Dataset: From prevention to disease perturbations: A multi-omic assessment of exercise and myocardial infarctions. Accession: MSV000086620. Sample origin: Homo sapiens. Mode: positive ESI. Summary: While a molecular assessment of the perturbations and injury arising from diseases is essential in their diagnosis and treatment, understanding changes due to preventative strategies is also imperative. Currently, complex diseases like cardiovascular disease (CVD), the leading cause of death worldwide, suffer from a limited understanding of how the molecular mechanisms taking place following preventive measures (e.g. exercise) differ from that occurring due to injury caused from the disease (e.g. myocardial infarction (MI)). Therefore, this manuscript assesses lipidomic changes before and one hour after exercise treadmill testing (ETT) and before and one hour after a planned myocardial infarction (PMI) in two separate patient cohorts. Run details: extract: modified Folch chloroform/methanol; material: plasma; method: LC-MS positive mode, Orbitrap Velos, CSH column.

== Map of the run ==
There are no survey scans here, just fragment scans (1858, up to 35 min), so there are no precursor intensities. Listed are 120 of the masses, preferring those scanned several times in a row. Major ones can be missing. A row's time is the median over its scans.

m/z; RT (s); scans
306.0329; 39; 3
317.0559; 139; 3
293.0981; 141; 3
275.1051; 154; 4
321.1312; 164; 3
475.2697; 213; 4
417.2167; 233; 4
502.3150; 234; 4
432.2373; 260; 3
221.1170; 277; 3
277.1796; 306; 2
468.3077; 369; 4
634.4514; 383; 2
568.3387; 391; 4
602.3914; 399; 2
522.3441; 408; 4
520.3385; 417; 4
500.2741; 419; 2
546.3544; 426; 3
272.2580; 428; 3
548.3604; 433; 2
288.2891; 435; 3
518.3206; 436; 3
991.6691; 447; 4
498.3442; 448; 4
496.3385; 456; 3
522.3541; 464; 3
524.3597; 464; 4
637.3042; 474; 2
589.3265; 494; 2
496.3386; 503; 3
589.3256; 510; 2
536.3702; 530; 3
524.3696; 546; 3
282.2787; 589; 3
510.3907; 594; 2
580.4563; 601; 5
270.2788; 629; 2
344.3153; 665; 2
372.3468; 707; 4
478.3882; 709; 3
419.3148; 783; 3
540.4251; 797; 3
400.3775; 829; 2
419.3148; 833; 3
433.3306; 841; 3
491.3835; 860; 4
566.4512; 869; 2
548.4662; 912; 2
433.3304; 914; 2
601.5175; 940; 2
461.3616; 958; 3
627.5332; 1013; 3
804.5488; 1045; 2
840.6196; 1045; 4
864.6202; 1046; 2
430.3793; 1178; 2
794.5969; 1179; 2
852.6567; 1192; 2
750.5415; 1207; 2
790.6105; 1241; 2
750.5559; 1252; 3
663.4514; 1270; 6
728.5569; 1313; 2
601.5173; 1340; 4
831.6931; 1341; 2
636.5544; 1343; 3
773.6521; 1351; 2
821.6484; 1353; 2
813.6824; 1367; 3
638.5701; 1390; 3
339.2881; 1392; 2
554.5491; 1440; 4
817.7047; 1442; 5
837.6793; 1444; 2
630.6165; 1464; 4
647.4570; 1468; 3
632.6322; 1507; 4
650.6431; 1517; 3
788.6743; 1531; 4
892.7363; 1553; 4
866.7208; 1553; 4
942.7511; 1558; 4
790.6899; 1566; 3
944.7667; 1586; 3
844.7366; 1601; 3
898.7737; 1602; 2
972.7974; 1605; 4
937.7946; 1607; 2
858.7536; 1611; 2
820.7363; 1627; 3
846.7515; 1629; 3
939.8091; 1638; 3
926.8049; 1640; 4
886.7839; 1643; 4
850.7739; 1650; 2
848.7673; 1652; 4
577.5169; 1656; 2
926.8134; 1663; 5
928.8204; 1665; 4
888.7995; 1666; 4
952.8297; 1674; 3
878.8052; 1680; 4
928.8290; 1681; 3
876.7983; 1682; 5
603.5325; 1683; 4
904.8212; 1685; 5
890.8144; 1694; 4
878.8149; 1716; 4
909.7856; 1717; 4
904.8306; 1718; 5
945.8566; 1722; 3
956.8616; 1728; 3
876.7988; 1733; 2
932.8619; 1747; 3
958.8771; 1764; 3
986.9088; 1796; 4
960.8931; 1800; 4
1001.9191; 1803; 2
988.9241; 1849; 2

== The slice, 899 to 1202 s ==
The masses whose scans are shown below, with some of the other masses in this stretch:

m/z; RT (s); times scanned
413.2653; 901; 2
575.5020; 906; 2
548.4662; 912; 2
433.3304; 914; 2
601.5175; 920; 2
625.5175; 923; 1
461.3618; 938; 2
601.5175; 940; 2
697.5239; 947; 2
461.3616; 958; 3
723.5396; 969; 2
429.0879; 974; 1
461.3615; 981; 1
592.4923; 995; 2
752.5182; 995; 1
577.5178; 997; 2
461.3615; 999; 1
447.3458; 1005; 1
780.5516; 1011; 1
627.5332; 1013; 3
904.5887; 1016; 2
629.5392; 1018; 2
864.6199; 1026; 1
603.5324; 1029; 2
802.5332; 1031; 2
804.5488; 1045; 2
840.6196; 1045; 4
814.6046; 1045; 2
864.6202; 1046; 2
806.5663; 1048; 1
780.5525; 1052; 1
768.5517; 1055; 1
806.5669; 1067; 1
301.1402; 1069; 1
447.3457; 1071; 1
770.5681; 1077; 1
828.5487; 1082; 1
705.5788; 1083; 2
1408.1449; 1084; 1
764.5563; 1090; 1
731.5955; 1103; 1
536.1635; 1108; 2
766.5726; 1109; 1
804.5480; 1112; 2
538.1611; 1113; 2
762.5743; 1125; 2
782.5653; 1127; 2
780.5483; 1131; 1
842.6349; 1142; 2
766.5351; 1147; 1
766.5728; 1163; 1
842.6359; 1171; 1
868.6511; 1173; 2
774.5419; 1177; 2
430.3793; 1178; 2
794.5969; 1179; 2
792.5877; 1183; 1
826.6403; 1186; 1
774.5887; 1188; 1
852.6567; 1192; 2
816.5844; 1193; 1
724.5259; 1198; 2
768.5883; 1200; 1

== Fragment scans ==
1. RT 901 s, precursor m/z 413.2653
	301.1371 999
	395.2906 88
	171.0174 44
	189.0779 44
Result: Best ion formula, uncertain: C24H38NaO4+.

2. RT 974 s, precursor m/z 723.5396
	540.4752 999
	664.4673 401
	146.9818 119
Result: A weak lead: SM 34:2;O2, C39H77N2O6P, [M+Na]+. Estimated probability 0.55.
Peak formulas, by exact mass:
- 146.9818: C2H5NaO4P+
- 664.4673: C36H68NNaO6P+ (C3H9N lost)

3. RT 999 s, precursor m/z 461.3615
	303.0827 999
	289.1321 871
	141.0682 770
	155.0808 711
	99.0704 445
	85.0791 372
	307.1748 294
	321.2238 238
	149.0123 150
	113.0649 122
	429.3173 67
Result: Ion formula C29H49O4+; adduct and structure open. This scan alone may not settle the call. Much of the strong signal is not assigned to this ion.

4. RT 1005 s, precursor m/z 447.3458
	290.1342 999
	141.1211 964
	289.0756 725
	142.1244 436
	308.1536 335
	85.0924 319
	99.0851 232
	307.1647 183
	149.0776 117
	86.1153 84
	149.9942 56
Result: Best ion formula, uncertain: C28H47O4+. This scan alone may not settle the call. Much of the strong signal is not assigned to this ion.

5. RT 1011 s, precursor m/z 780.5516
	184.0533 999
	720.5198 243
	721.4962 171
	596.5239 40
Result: Best ion formula, uncertain: C44H79NO8P+. This scan alone may not settle the call.

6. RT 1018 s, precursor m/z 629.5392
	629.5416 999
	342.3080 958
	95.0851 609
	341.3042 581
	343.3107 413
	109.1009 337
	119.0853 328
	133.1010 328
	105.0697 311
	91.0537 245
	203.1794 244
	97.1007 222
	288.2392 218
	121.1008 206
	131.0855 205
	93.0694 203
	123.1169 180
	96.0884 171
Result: Best ion formula, uncertain: C41H71O4+. Estimated probability 0.82. Likely class: Glycerolipids. What was isolated is the M+2 isotope of that ion.

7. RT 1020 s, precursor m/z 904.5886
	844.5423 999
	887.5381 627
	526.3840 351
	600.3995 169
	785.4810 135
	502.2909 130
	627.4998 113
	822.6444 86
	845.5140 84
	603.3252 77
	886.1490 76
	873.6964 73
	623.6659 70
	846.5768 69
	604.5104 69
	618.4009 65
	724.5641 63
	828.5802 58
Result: Best ion formula, uncertain: C47H87NO13P+. Estimated probability 0.66.
Peak formulas, by exact mass:
- 502.2909: C25H45NO7P+
- 526.3840: C26H57NO7P+
- 627.4998: C40H67O5+
- 724.5641: C42H79NO6P+
- 785.4810: C41H72NO11P+•
- 844.5423: C45H81O12P+•
- 845.5140: C44H78O13P+ (C3H9N lost)

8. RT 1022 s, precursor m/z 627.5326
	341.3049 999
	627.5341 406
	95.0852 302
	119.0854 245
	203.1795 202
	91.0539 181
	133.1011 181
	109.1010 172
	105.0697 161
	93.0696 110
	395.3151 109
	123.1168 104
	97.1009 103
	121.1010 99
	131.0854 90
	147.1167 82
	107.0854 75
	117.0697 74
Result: Best ion formula, uncertain: C41H71O4+.
Peak formulas, by exact mass:
- 91.0539: C7H7+
- 93.0696: C7H9+
- 95.0852: C7H11+
- 97.1009: C7H13+
- 105.0697: C8H9+
- 107.0854: C8H11+
- 109.1010: C8H13+
- 117.0697: C9H9+
- 119.0854: C9H11+
- 121.1010: C9H13+
- 123.1168: C9H15+
- 131.0854: C10H11+
- 133.1011: C10H13+
- 147.1167: C11H15+
- 203.1795: C15H23+
- 341.3049: C21H41O3+
- 395.3151: C24H43O4+
- 627.5341: C41H71O4+ (precursor)

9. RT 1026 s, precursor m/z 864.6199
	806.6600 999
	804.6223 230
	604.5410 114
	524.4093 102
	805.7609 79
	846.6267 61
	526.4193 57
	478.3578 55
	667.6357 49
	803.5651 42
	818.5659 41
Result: Best ion formula, uncertain: C46H90NO11S+. This scan alone may not settle the call. Much of the strong signal is not assigned to this ion.

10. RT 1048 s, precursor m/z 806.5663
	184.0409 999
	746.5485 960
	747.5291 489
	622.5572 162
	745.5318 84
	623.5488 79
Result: Best ion formula, uncertain: C46H81NO8P+. This scan alone may not settle the call. Estimated probability 0.78.
Peak formulas, by exact mass:
- 622.5572: C42H72NO2+
- 746.5485: C44H77NO6P+ (C2H4O2 lost)
- 747.5291: C44H76O7P+ (C2H5NO lost)

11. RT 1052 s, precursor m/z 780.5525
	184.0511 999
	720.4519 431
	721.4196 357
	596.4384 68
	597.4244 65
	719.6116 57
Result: Best ion formula, uncertain: C44H79NO8P+. Estimated probability 0.86. Likely class: Glycerophospholipids.
Peak formulas, by exact mass:
- 184.0511: C12H8O2+•

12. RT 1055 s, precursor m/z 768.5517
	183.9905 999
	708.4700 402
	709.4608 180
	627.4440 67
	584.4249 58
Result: Best ion formula, uncertain: C43H79NO8P+. This scan alone may not settle the call.

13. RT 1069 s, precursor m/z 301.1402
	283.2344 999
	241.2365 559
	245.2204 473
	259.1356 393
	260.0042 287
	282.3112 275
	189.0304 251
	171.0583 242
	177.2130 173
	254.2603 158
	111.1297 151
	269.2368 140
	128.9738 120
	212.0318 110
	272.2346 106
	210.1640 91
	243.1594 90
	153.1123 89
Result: Best ion formula, uncertain: C16H22NaO4+. This scan alone may not settle the call.

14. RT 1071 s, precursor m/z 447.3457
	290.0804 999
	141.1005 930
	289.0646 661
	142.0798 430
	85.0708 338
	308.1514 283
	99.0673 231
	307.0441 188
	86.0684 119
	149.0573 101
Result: Best ion formula, uncertain: C28H47O4+. This scan alone may not settle the call. Much of the strong signal is not assigned to this ion.

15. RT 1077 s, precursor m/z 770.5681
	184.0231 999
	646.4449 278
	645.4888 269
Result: Probably PE 38:3, C43H80NO8P, as [M+H]+. This scan alone may not settle the call. Estimated probability 0.71.
Peak formulas, by exact mass:
- 184.0231: C7H6NO5+
- 646.4449: C34H65NO8P+

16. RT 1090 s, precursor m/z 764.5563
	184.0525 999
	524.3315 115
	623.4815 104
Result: Probably PC 36:4, C44H80NO8P, as [M+H-H2O]+. Estimated probability 0.78.
Peak formulas, by exact mass:
- 623.4815: C37H68O5P+

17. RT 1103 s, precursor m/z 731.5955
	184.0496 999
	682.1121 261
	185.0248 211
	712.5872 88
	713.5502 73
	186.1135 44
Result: A weak lead: SM 36:2;O2, C41H81N2O6P, [M+H]+. What was isolated is the M+2 isotope of that ion. Estimated probability 0.54.

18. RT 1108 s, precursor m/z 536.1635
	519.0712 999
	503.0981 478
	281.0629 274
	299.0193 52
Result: Reads as siloxane background ion. This scan alone may not settle the call. Estimated probability 0.93.

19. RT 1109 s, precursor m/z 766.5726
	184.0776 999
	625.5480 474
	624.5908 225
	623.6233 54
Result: Ion formula C44H81NO7P+; adduct and structure open. Much of the strong signal is not assigned to this ion.

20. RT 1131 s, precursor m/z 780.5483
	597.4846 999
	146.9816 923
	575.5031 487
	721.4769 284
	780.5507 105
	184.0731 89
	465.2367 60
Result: Ion C42H80NNaO8P+, likely [M+Na]+ of C42H80NO8P; structure open. Estimated probability 0.83.
Peak formulas, by exact mass:
- 146.9816: C2H5NaO4P+
- 465.2367: C23H39NaO6P+
- 721.4769: C39H71NaO8P+ (C3H9N lost)
- 780.5507: C42H80NNaO8P+ (precursor)

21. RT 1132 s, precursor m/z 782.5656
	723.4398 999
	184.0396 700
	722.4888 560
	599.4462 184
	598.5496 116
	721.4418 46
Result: Best ion formula, uncertain: C44H81NO8P+. This scan alone may not settle the call. Estimated probability 0.87.
Peak formulas, by exact mass:
- 184.0396: C11H6NO2+
- 722.4888: C41H71O8P+•

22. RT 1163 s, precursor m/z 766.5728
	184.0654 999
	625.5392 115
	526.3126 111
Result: Probably PC 36:3, C44H82NO8P, as [M+H-H2O]+. Estimated probability 0.73.

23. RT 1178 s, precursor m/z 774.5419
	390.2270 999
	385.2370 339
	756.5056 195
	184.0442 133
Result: Ion formula C45H77NO7P+; adduct and structure open. This scan alone may not settle the call.

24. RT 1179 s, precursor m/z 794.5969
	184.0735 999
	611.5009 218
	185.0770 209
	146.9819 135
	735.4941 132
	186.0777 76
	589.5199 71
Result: A weak lead: PC O-38:6, C46H82NO7P, [M+H]+. What was isolated is the M+2 isotope of that ion. Estimated probability 0.64.

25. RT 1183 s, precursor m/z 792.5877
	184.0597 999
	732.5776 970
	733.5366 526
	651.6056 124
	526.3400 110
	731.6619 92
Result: Probably PC 38:4, C46H84NO8P, as [M+H-H2O]+.

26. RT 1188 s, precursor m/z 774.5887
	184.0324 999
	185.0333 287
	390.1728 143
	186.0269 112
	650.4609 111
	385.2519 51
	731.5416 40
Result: Best ion formula, uncertain: C46H80NO8+. This scan alone may not settle the call.

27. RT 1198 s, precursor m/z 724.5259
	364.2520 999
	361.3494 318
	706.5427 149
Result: Ion formula C41H75NO7P+; adduct and structure open. This scan alone may not settle the call. Estimated probability 0.98.

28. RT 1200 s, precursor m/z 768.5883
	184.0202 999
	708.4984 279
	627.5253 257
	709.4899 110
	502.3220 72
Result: Best ion formula, uncertain: C44H83NO7P+. This scan alone may not settle the call. Much of the strong signal is not assigned to this ion.

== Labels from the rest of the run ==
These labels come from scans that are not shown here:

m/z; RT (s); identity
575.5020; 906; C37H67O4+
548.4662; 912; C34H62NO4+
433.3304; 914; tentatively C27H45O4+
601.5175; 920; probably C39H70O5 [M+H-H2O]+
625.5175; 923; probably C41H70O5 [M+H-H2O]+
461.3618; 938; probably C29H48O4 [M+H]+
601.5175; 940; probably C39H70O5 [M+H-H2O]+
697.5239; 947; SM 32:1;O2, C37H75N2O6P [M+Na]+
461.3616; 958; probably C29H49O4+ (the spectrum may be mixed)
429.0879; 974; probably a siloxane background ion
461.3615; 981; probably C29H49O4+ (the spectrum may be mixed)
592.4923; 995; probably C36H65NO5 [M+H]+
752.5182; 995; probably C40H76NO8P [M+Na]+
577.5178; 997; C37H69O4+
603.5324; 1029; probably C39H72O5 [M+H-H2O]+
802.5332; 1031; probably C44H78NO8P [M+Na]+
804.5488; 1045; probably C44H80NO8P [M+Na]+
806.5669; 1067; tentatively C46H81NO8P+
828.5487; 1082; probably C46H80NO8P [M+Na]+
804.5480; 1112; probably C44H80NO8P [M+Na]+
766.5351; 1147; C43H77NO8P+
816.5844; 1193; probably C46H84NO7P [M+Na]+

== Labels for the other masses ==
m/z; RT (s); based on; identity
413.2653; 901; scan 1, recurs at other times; tentatively C24H38NaO4+ (perhaps background, or a peak's tail)
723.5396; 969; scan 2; tentatively SM 34:2;O2, C39H77N2O6P [M+Na]+
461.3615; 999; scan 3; probably C29H49O4+ (the spectrum may be mixed)
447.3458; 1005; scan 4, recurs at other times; tentatively C28H47O4+ (the spectrum may be mixed) (perhaps background, or a peak's tail)
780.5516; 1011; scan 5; tentatively C44H79NO8P+
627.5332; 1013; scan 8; tentatively C41H71O4+
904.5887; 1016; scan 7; tentatively C47H87NO13P+
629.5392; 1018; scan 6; perhaps an isotope peak of C41H71O4+
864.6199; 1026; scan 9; tentatively C46H90NO11S+ (the spectrum may be mixed)
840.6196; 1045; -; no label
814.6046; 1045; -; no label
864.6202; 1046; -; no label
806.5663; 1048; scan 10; tentatively C46H81NO8P+
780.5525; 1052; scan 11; tentatively C44H79NO8P+
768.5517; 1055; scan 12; tentatively C43H79NO8P+
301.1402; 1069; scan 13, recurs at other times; tentatively C16H22NaO4+ (perhaps background, or a peak's tail)
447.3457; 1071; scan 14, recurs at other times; tentatively C28H47O4+ (the spectrum may be mixed) (perhaps background, or a peak's tail)
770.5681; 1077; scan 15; likely PE 38:3, C43H80NO8P [M+H]+
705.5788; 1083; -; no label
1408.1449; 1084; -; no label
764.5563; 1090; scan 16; likely PC 36:4, C44H80NO8P [M+H-H2O]+
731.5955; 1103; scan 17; perhaps an isotope peak of C41H82N2O6P+
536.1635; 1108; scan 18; probably a siloxane background ion
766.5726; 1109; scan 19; probably C44H81NO7P+ (the spectrum may be mixed)
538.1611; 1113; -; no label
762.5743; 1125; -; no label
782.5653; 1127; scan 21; tentatively C44H81NO8P+
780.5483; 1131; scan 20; probably C42H80NO8P [M+Na]+
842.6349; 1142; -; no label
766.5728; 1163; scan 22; likely PC 36:3, C44H82NO8P [M+H-H2O]+
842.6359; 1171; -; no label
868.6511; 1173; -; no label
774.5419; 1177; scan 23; probably C45H77NO7P+
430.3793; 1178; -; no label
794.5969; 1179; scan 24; perhaps an isotope peak of C46H83NO7P+
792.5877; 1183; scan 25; likely PC 38:4, C46H84NO8P [M+H-H2O]+
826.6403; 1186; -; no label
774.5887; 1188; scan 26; tentatively C46H80NO8+
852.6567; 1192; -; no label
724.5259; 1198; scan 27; probably C41H75NO7P+
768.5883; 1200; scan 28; tentatively C44H83NO7P+ (the spectrum may be mixed)